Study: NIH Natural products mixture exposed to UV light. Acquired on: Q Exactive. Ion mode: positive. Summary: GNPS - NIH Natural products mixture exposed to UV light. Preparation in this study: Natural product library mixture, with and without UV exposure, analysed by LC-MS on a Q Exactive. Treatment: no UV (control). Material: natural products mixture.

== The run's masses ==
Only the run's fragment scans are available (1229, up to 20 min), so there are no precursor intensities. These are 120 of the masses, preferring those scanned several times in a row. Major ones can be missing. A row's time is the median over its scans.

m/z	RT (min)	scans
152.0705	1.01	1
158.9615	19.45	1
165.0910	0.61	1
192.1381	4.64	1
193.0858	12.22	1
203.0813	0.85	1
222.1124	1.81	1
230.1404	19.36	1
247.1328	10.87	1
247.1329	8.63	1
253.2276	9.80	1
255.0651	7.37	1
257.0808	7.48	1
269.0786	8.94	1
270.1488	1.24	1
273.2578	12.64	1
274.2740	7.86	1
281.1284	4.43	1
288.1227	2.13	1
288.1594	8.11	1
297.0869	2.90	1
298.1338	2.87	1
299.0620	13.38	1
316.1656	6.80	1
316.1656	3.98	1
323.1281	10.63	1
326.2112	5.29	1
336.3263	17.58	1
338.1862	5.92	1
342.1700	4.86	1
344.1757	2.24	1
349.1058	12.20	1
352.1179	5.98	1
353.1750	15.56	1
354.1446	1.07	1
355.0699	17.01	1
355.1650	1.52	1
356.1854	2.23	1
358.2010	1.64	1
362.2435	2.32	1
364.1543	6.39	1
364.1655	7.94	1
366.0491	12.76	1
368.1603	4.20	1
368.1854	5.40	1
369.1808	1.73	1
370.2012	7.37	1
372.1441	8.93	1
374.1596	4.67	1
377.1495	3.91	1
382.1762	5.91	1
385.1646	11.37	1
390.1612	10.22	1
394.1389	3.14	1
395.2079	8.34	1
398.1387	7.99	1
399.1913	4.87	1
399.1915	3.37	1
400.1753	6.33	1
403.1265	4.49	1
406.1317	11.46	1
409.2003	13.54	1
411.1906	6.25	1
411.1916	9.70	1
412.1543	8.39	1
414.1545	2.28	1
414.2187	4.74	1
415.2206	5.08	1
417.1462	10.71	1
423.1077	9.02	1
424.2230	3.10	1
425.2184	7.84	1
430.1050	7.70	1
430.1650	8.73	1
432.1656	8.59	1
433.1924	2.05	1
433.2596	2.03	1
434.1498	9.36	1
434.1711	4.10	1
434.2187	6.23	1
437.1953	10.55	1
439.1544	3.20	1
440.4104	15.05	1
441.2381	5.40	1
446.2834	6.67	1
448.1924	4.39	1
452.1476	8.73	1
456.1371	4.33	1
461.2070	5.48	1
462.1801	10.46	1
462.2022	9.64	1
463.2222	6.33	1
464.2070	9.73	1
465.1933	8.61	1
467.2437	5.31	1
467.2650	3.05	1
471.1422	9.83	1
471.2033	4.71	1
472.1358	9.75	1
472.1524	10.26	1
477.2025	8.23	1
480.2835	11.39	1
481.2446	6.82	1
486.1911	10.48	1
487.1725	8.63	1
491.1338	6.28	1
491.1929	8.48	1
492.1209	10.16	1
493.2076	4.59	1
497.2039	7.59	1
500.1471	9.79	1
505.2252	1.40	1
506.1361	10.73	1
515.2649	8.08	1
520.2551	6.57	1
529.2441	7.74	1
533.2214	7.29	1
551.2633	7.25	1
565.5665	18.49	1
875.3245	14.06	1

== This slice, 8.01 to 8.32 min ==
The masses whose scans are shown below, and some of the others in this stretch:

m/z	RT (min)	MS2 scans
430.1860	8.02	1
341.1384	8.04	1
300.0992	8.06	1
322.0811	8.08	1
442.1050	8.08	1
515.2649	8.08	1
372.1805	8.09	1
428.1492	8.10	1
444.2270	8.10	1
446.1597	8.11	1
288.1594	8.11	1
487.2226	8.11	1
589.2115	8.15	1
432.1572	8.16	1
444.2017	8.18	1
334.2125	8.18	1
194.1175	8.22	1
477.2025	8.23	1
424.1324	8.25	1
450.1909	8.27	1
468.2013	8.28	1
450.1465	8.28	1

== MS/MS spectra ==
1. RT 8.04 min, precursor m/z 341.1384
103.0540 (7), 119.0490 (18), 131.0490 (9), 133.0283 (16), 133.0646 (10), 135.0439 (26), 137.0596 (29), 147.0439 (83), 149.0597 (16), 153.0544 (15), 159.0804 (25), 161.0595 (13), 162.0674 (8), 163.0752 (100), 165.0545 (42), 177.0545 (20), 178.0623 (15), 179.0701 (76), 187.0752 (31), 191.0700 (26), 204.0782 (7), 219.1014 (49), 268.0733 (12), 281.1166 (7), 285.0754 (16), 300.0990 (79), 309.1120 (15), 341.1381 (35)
The ion is C20H21O5+. Confidence 1.00.
Peak formulas, by exact mass: m/z 341.1381 precursor; m/z 309.1120 C19H17O4+; m/z 300.0990 C17H16O5+•; m/z 285.0754 C16H13O5+; m/z 281.1166 C18H17O3+; m/z 268.0733 C16H12O4+•; m/z 219.1014 C13H15O3+; m/z 191.0700 C11H11O3+; m/z 187.0752 C12H11O2+; m/z 179.0701 C10H11O3+; m/z 178.0623 C10H10O3+•; m/z 177.0545 C10H9O3+; m/z 165.0545 C9H9O3+; m/z 163.0752 C10H11O2+; m/z 161.0595 C10H9O2+; m/z 159.0804 C11H11O+; m/z 153.0544 C8H9O3+; m/z 149.0597 C9H9O2+; m/z 147.0439 C9H7O2+; m/z 137.0596 C8H9O2+; m/z 135.0439 C8H7O2+; m/z 133.0646 C9H9O+; m/z 133.0283 C8H5O2+; m/z 131.0490 C9H7O+; m/z 119.0490 C8H7O+; m/z 103.0540 C8H7+

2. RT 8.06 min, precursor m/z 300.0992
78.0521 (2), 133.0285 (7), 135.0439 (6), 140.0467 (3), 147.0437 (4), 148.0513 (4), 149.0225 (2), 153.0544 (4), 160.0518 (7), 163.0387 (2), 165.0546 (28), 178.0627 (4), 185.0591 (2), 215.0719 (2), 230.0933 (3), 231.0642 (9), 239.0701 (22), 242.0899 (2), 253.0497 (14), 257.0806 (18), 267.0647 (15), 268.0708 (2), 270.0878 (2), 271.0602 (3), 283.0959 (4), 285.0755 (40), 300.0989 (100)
Probably not a sample metabolite as such: calcium adduct ion, CaC11H20N2O5+. Confidence 0.71.

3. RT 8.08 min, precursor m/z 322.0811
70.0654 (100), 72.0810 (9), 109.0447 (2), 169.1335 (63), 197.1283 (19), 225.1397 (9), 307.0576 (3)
By mass alone: 169.1335 C9H17N2O+, 72.0810 C4H10N+, 70.0654 C4H8N+. Possible markers: 70.0654 (proline immonium).

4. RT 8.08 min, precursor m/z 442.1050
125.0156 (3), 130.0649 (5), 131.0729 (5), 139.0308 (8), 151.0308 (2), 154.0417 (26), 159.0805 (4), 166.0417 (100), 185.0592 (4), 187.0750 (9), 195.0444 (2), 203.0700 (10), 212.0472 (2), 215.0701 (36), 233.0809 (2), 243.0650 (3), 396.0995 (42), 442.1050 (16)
Likely O=C(COc1ccc2c3c(c(=O)oc2c1)CCC3)NC(Cc1ccc(Cl)cc1)C(=O)O (C23H20ClNO6, [M+H]+). Confidence 0.73. Likely class: Carboxylic acids and derivatives.
Ranked candidates for C23H20ClNO6 [M+H]+: O=C(COc1ccc2c3c(c(=O)oc2c1)CCC3)NC(Cc1ccc(Cl)cc1)C(=O)O 0.73; not listed 0.27
Peak formulas, by exact mass: m/z 442.1050 precursor; m/z 396.0995 C22H19ClNO4+; m/z 215.0701 C13H11O3+ (*COc1ccc2c3c(c(=O)oc2c1)CCC3); m/z 203.0700 C12H11O3+ (*Oc1ccc2c3c(c(=O)oc2c1)CCC3); m/z 187.0750 C12H11O2+ (*c1ccc2c3c(c(=O)oc2c1)CCC3); m/z 185.0592 C12H9O2+ (*c1ccc2c3c(c(=O)oc2c1)CCC3); m/z 166.0417 C9H9ClN+; m/z 154.0417 C8H9ClN+; m/z 139.0308 C8H8Cl+; m/z 130.0649 C9H8N+

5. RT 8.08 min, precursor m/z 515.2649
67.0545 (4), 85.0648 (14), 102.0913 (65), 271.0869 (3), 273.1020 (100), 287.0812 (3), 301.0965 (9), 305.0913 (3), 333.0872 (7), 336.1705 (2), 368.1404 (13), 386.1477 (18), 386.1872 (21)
CCC(C)C(NC(=O)C1Cc2c([nH]c3ccccc23)C2c3ccccc3C(=O)N12)C(=O)NCC1CCCO1 or a close isomer (C30H34N4O4, [M+H]+). Confidence 0.97. Likely class: Carboxylic acids and derivatives.
Ranked candidates for C30H34N4O4 [M+H]+: CCC(C)C(NC(=O)C1Cc2c([nH]c3ccccc23)C2c3ccccc3C(=O)N12)C(=O)NCC1CCCO1 0.28; CC(C)CC(NC(=O)C1Cc2c([nH]c3ccccc23)C2c3ccccc3C(=O)N12)C(=O)NCC1CCCO1 0.06; not listed 0.66
Peak formulas, by exact mass: m/z 386.1872 C26H26O3+•; m/z 368.1404 C25H20O3+•; m/z 333.0872 C19H13N2O4+; m/z 301.0965 C19H13N2O2+; m/z 273.1020 C18H13N2O+; m/z 102.0913 C5H12NO+; m/z 85.0648 C5H9O+

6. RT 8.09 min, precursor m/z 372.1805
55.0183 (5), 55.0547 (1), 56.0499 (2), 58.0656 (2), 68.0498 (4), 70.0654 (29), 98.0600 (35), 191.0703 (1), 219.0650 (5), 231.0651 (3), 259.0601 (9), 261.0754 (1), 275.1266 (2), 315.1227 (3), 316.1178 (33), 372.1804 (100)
Cc1c(C)c2c(OCC(=O)NC3CC3)cc3c(c2oc1=O)CCC(C)(C)O3 or a close isomer (C21H25NO5, [M+H]+). Confidence 0.91. Likely class: Coumarins and derivatives.
Ranked candidates for C21H25NO5 [M+H]+: Cc1c(C)c2c(OCC(=O)NC3CC3)cc3c(c2oc1=O)CCC(C)(C)O3 0.30; CCc1cc(=O)oc2c3c(cc(OCC(=O)NC4CC4)c12)OC(C)(C)CC3 0.08; not listed 0.62
Peak formulas, by exact mass: m/z 372.1804 precursor; m/z 316.1178 C17H18NO5+; m/z 315.1227 C18H19O5+; m/z 259.0601 C14H11O5+; m/z 231.0651 C13H11O4+; m/z 219.0650 C12H11O4+; m/z 98.0600 C5H8NO+; m/z 70.0654 C4H8N+; m/z 68.0498 C4H6N+; m/z 58.0656 C3H8N+; m/z 56.0499 C3H6N+; m/z 55.0183 C3H3O+

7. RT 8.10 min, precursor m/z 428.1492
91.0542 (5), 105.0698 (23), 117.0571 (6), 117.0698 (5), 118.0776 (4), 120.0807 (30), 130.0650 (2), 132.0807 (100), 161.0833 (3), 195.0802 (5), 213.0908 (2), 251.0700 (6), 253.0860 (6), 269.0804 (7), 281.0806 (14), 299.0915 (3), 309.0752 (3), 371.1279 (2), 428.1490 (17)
The ion is C26H22NO5+. Confidence 0.99. Likely class: Neoflavonoids.
Peak formulas, by exact mass: m/z 428.1490 precursor; m/z 281.0806 C17H13O4+; m/z 269.0804 C16H13O4+; m/z 253.0860 C16H13O3+; m/z 251.0700 C16H11O3+; m/z 195.0802 C14H11O+; m/z 132.0807 C9H10N+; m/z 120.0807 C8H10N+; m/z 117.0698 C9H9+; m/z 105.0698 C8H9+; m/z 91.0542 C7H7+

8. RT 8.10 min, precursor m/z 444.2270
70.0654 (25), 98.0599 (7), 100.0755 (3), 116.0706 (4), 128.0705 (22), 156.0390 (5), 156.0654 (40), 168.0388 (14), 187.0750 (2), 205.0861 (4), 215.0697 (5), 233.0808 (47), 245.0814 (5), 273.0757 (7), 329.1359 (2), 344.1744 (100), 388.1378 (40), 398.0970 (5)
By mass alone: 156.0654 C7H10NO3+, 128.0705 C6H10NO2+, 98.0599 C5H8NO+, 70.0654 C4H8N+. Possible markers: 70.0654 (proline immonium).

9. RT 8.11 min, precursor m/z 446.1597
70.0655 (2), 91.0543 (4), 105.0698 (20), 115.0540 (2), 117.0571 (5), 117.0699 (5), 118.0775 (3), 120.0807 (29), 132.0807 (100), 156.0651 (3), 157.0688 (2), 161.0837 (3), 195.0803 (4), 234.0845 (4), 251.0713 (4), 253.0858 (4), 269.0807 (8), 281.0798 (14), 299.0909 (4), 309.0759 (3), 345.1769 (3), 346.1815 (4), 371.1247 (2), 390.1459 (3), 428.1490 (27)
The ion is C26H24NO6+. Confidence 1.00.
Peak formulas, by exact mass: m/z 428.1490 C26H22NO5+; m/z 281.0798 C17H13O4+; m/z 269.0807 C16H13O4+; m/z 253.0858 C16H13O3+; m/z 195.0803 C14H11O+; m/z 132.0807 C9H10N+; m/z 120.0807 C8H10N+; m/z 117.0699 C9H9+; m/z 105.0698 C8H9+

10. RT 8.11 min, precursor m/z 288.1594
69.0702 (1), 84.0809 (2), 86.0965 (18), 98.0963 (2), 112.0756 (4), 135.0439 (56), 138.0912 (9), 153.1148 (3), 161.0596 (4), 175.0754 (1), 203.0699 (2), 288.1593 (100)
Level 2: Piperanine | C17H21NO3 | [M+H]+ | O=C(C=CCCc1ccc2c(c1)OCO2)N1CCCCC1. Compound class: Organoheterocyclic compounds > Benzodioxoles.
Peak formulas, by exact mass: m/z 288.1593 precursor; m/z 203.0699 C12H11O3+ (*C(=O)C=CCCc1ccc2c(c1)OCO2); m/z 175.0754 C11H11O2+ (*C=CCCc1ccc2c(c1)OCO2); m/z 161.0596 C10H9O2+; m/z 138.0912 C8H12NO+ (*C=CC(=O)N1CCCCC1); m/z 135.0439 C8H7O2+ methylenedioxybenzyl or methoxybenzoyl; m/z 112.0756 C6H10NO+ (*C(=O)N1CCCCC1); m/z 98.0963 C6H12N+; m/z 86.0965 C5H12N+ (*N1CCCCC1); m/z 84.0809 C5H10N+ tetrahydropyridinium (piperidine type); m/z 69.0702 C5H9+

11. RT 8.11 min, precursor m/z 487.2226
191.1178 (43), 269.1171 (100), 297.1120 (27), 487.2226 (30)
Likely Cc1c(CC(=O)N2CC3CC(C2)c2cccc(=O)n2C3)c(=O)oc2cc3occ(C(C)(C)C)c3cc12 or a close isomer (C29H30N2O5, [M+H]+). Confidence 0.82. Likely class: Coumarins and derivatives.
Ranked candidates for C29H30N2O5 [M+H]+: Cc1c(CC(=O)N2CC3CC(C2)c2cccc(=O)n2C3)c(=O)oc2cc3occ(C(C)(C)C)c3cc12 0.35; not listed 0.65
Peak formulas, by exact mass: m/z 487.2226 precursor; m/z 297.1120 C18H17O4+; m/z 269.1171 C17H17O3+; m/z 191.1178 C11H15N2O+

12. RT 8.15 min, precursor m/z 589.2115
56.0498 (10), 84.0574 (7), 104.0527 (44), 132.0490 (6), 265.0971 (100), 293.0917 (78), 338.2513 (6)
Likely CSCCC(NC(=O)C(Cc1ccccc1)n1c(=O)[nH]c2ccccc2c1=O)C(=O)NC(Cc1ccccc1)C(=O)O or a close isomer (C31H32N4O6S, [M+H]+). Confidence 0.81. Likely class: Carboxylic acids and derivatives.
Peak formulas, by exact mass: m/z 104.0527 C4H10NS+; m/z 56.0498 C3H6N+

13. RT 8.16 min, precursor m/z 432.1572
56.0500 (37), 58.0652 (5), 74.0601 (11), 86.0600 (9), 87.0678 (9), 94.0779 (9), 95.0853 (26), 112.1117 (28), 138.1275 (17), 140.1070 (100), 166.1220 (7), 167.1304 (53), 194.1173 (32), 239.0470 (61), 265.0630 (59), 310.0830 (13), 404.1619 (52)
Ion formula probably C23H27ClNO5+. Confidence 0.77.
Peak formulas, by exact mass: m/z 404.1619 C22H27ClNO4+; m/z 310.0830 C15H17ClNO4+; m/z 265.0630 C14H14ClO3+; m/z 239.0470 C12H12ClO3+; m/z 194.1173 C11H16NO2+; m/z 166.1220 C10H16NO+; m/z 140.1070 C8H14NO+; m/z 138.1275 C9H16N+; m/z 112.1117 C7H14N+; m/z 95.0853 C7H11+; m/z 86.0600 C4H8NO+; m/z 74.0601 C3H8NO+; m/z 58.0652 C3H8N+; m/z 56.0500 C3H6N+

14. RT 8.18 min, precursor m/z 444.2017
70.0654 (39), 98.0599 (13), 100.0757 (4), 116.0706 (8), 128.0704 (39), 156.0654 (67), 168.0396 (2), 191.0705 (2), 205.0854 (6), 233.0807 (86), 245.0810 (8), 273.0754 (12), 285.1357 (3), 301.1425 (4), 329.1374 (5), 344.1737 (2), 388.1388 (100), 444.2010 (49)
Level 3: C24H29NO7 | [M+H]+ | CCCc1cc(=O)oc2c3c(cc(OCC(=O)N4CCCC4C(=O)O)c12)OC(C)(C)CC3 or isomer. Class: Phenylpropanoids and polyketides > Coumarins and derivatives.
Peak formulas, by exact mass: m/z 444.2010 precursor; m/z 388.1388 C20H22NO7+; m/z 329.1374 C19H21O5+; m/z 301.1425 C18H21O4+; m/z 273.0754 C15H13O5+; m/z 245.0810 C14H13O4+; m/z 233.0807 C13H13O4+; m/z 205.0854 C12H13O3+; m/z 191.0705 C11H11O3+; m/z 156.0654 C7H10NO3+; m/z 128.0704 C6H10NO2+; m/z 116.0706 C5H10NO2+; m/z 100.0757 C5H10NO+; m/z 98.0599 C5H8NO+

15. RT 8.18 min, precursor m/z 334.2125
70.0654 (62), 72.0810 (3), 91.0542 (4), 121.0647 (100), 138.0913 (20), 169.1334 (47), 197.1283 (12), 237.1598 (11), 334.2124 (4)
Ion C18H28N3O3+, likely [M+H]+ of C18H27N3O3; structure open. Confidence 0.99. Likely class: Carboxylic acids and derivatives.
Ranked candidates for C18H27N3O3 [M+H]+: COc1ccccc1CNC(=O)C(NC(=O)C1CCCN1)C(C)C (in silico) 0.15; not listed 0.85
Peak formulas, by exact mass: m/z 334.2124 precursor; m/z 237.1598 C13H21N2O2+; m/z 197.1283 C10H17N2O2+; m/z 169.1334 C9H17N2O+; m/z 138.0913 C8H12NO+; m/z 121.0647 C8H9O+; m/z 70.0654 C4H8N+

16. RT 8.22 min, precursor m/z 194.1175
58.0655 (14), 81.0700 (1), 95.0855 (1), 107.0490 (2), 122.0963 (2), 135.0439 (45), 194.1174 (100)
The ion is C11H16NO2+. Confidence 1.00.
Peak formulas, by exact mass: m/z 194.1174 precursor; m/z 135.0439 C8H7O2+; m/z 122.0963 C8H12N+; m/z 107.0490 C7H7O+; m/z 58.0655 C3H8N+

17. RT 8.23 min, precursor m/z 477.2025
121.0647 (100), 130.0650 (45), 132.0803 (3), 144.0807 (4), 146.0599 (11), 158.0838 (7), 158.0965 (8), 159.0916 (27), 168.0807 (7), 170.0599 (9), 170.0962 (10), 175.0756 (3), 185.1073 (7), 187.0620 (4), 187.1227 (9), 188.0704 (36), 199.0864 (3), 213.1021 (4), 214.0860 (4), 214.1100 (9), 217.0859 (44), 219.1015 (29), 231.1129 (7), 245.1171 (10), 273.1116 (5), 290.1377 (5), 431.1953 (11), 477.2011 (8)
C27H28N2O6, [M+H]+: CCCc1cc(=O)oc2cc(C)cc(OC(C)C(=O)NC(Cc3c[nH]c4ccccc34)C(=O)O)c12 or an isomer (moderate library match). Belongs to Carboxylic acids and derivatives.
Peak formulas, by exact mass: m/z 477.2011 precursor; m/z 245.1171 C15H17O3+; m/z 219.1015 C13H15O3+; m/z 217.0859 C13H13O3+; m/z 213.1021 C13H13N2O+; m/z 199.0864 C12H11N2O+; m/z 188.0704 C11H10NO2+; m/z 187.1227 C12H15N2+; m/z 185.1073 C12H13N2+; m/z 175.0756 C11H11O2+; m/z 170.0962 C12H12N+; m/z 170.0599 C11H8NO+; m/z 168.0807 C12H10N+; m/z 159.0916 C10H11N2+; m/z 158.0965 C11H12N+; m/z 146.0599 C9H8NO+; m/z 144.0807 C10H10N+; m/z 132.0803 C9H10N+; m/z 130.0650 C9H8N+; m/z 121.0647 C8H9O+

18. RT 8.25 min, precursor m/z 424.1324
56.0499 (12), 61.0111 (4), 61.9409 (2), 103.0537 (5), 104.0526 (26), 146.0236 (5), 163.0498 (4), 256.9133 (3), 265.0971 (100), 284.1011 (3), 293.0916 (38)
Ion formula probably C22H22N3O4S+. Confidence 0.81. Likely class: Carboxylic acids and derivatives.
Ranked candidates for C22H23N3O5S [M+H-H2O]+: CSCCC(NC(=O)C(Cc1ccccc1)n1c(O)nc2ccccc2c1=O)C(=O)O 0.15; not listed 0.85
Peak formulas, by exact mass: m/z 293.0916 C17H13N2O3+; m/z 265.0971 C16H13N2O2+; m/z 163.0498 C8H7N2O2+; m/z 104.0526 C4H10NS+; m/z 103.0537 C8H7+; m/z 56.0499 C3H6N+

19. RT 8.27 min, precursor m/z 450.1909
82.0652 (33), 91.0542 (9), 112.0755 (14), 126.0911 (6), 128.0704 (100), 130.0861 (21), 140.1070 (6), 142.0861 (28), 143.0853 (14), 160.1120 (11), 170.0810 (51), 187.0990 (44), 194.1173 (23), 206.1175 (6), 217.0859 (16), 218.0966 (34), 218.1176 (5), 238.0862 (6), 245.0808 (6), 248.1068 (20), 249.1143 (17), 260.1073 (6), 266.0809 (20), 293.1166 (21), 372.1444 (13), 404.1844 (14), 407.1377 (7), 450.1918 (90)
Ion C26H28NO6+, likely [M+H]+ of C26H27NO6; structure open. Confidence 0.97.
Ranked candidates for C26H27NO6 [M+H]+: Cc1c(Cc2ccccc2)c(=O)oc2c(C)c(OCC(=O)N3CCC(C(=O)O)CC3)ccc12 0.10; not listed 0.90
Peak formulas, by exact mass: m/z 450.1918 precursor; m/z 404.1844 C25H26NO4+; m/z 372.1444 C20H22NO6+; m/z 293.1166 C19H17O3+; m/z 266.0809 C16H12NO3+; m/z 260.1073 C18H14NO+; m/z 249.1143 C17H15NO+•; m/z 248.1068 C17H14NO+; m/z 245.0808 C14H13O4+; m/z 238.0862 C15H12NO2+; m/z 218.1176 C13H16NO2+; m/z 218.0966 C16H12N+; m/z 217.0859 C13H13O3+; m/z 206.1175 C12H16NO2+; m/z 194.1173 C11H16NO2+; m/z 187.0990 C12H13NO+•; m/z 170.0810 C8H12NO3+; m/z 160.1120 C11H14N+; m/z 143.0853 C11H11+; m/z 142.0861 C7H12NO2+; m/z 140.1070 C8H14NO+; m/z 130.0861 C6H12NO2+; m/z 128.0704 C6H10NO2+; m/z 126.0911 C7H12NO+; m/z 112.0755 C6H10NO+; m/z 91.0542 C7H7+; m/z 82.0652 C5H8N+

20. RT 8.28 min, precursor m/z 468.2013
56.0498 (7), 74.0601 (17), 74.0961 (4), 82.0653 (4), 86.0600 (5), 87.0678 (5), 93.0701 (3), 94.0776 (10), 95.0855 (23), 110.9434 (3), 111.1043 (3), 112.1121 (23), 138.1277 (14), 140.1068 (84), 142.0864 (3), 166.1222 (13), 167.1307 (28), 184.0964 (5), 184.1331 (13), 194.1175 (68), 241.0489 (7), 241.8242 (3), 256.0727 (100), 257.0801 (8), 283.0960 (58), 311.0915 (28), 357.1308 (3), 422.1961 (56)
C26H29NO7, seen as [M+H]+; assigned to COc1ccc2c(c1)c(=O)oc1c(C)c(OC(C)C(=O)NCC3CCC(C(=O)O)CC3)ccc12. Confidence 0.95. Likely class: Coumarins and derivatives.
Ranked candidates for C26H29NO7 [M+H]+: COc1ccc2c(c1)c(=O)oc1c(C)c(OC(C)C(=O)NCC3CCC(C(=O)O)CC3)ccc12 0.95; not listed 0.05
Peak formulas, by exact mass: m/z 422.1961 C25H28NO5+; m/z 311.0915 C18H15O5+ (*C(=O)C(C)Oc1ccc2c(oc(=O)c3cc(OC)ccc32)c1C); m/z 283.0960 C17H15O4+ (*C(C)Oc1ccc2c(oc(=O)c3cc(OC)ccc32)c1C); m/z 257.0801 C15H13O4+ (*Oc1ccc2c(oc(=O)c3cc(OC)ccc32)c1C); m/z 256.0727 C15H12O4+•; m/z 241.0489 C14H9O4+; m/z 194.1175 C11H16NO2+; m/z 184.1331 C10H18NO2+; m/z 184.0964 C9H14NO3+ (*C(=O)NCC1CCC(C(=O)O)CC1); m/z 166.1222 C10H16NO+; m/z 140.1068 C8H14NO+; m/z 138.1277 C9H16N+; m/z 112.1121 C7H14N+; m/z 95.0855 C7H11+; m/z 86.0600 C4H8NO+; m/z 82.0653 C5H8N+; m/z 74.0961 C4H12N+; m/z 74.0601 C3H8NO+; m/z 56.0498 C3H6N+

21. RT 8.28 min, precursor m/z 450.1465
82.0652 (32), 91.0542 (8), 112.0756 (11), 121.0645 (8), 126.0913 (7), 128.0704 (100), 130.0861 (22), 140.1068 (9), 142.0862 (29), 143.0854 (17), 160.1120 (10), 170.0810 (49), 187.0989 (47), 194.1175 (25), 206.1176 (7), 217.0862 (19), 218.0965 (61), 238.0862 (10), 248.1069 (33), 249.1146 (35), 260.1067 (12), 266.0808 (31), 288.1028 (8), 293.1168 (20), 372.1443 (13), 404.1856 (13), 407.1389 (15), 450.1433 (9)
By mass alone: 170.0810 C8H12NO3+, 160.1120 C11H14N+, 143.0854 C11H11+, 142.0862 C7H12NO2+, 140.1068 C8H14NO+, 130.0861 C6H12NO2+, 128.0704 C6H10NO2+, 126.0913 C7H12NO+, 121.0645 C8H9O+, 112.0756 C6H10NO+, 91.0542 C7H7+, 82.0652 C5H8N+.

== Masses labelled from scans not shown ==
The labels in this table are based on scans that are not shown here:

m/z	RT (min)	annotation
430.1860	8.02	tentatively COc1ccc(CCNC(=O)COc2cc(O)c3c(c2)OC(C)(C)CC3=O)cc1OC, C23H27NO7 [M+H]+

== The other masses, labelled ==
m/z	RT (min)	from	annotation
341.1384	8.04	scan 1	C20H21O5+
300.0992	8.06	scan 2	probably a calcium adduct ion
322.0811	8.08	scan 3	not assigned
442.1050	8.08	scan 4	likely O=C(COc1ccc2c3c(c(=O)oc2c1)CCC3)NC(Cc1ccc(Cl)cc1)C(=O)O, C23H20ClNO6 [M+H]+
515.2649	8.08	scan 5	CCC(C)C(NC(=O)C1Cc2c([nH]c3ccccc23)C2c3ccccc3C(=O)N12)C(=O)NCC1CCCO1 or an isomer, C30H34N4O4 [M+H]+
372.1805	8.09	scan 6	Cc1c(C)c2c(OCC(=O)NC3CC3)cc3c(c2oc1=O)CCC(C)(C)O3 or an isomer, C21H25NO5 [M+H]+
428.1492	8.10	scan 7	C26H22NO5+
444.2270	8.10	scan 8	not assigned
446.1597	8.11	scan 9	C26H24NO6+
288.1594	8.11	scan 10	putatively Piperanine, C17H21NO3 [M+H]+
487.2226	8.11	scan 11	likely Cc1c(CC(=O)N2CC3CC(C2)c2cccc(=O)n2C3)c(=O)oc2cc3occ(C(C)(C)C)c3cc12 or an isomer, C29H30N2O5 [M+H]+
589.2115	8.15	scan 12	likely CSCCC(NC(=O)C(Cc1ccccc1)n1c(=O)[nH]c2ccccc2c1=O)C(=O)NC(Cc1ccccc1)C(=O)O or an isomer, C31H32N4O6S [M+H]+
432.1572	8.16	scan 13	tentatively C23H27ClNO5+
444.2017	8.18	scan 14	tentatively CCCc1cc(=O)oc2c3c(cc(OCC(=O)N4CCCC4C(=O)O)c12)OC(C)(C)CC3 or an isomer, C24H29NO7 [M+H]+
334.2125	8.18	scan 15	probably C18H27N3O3 [M+H]+
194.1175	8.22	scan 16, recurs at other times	C11H16NO2+ (perhaps background, or a peak's tail)
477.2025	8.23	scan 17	tentatively CCCc1cc(=O)oc2cc(C)cc(OC(C)C(=O)NC(Cc3c[nH]c4ccccc34)C(=O)O)c12 or an isomer, C27H28N2O6 [M+H]+
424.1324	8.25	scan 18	tentatively C22H22N3O4S+
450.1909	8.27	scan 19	probably C26H27NO6 [M+H]+
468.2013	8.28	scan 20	COc1ccc2c(c1)c(=O)oc1c(C)c(OC(C)C(=O)NCC3CCC(C(=O)O)CC3)ccc12, C26H29NO7 [M+H]+
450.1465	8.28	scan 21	not assigned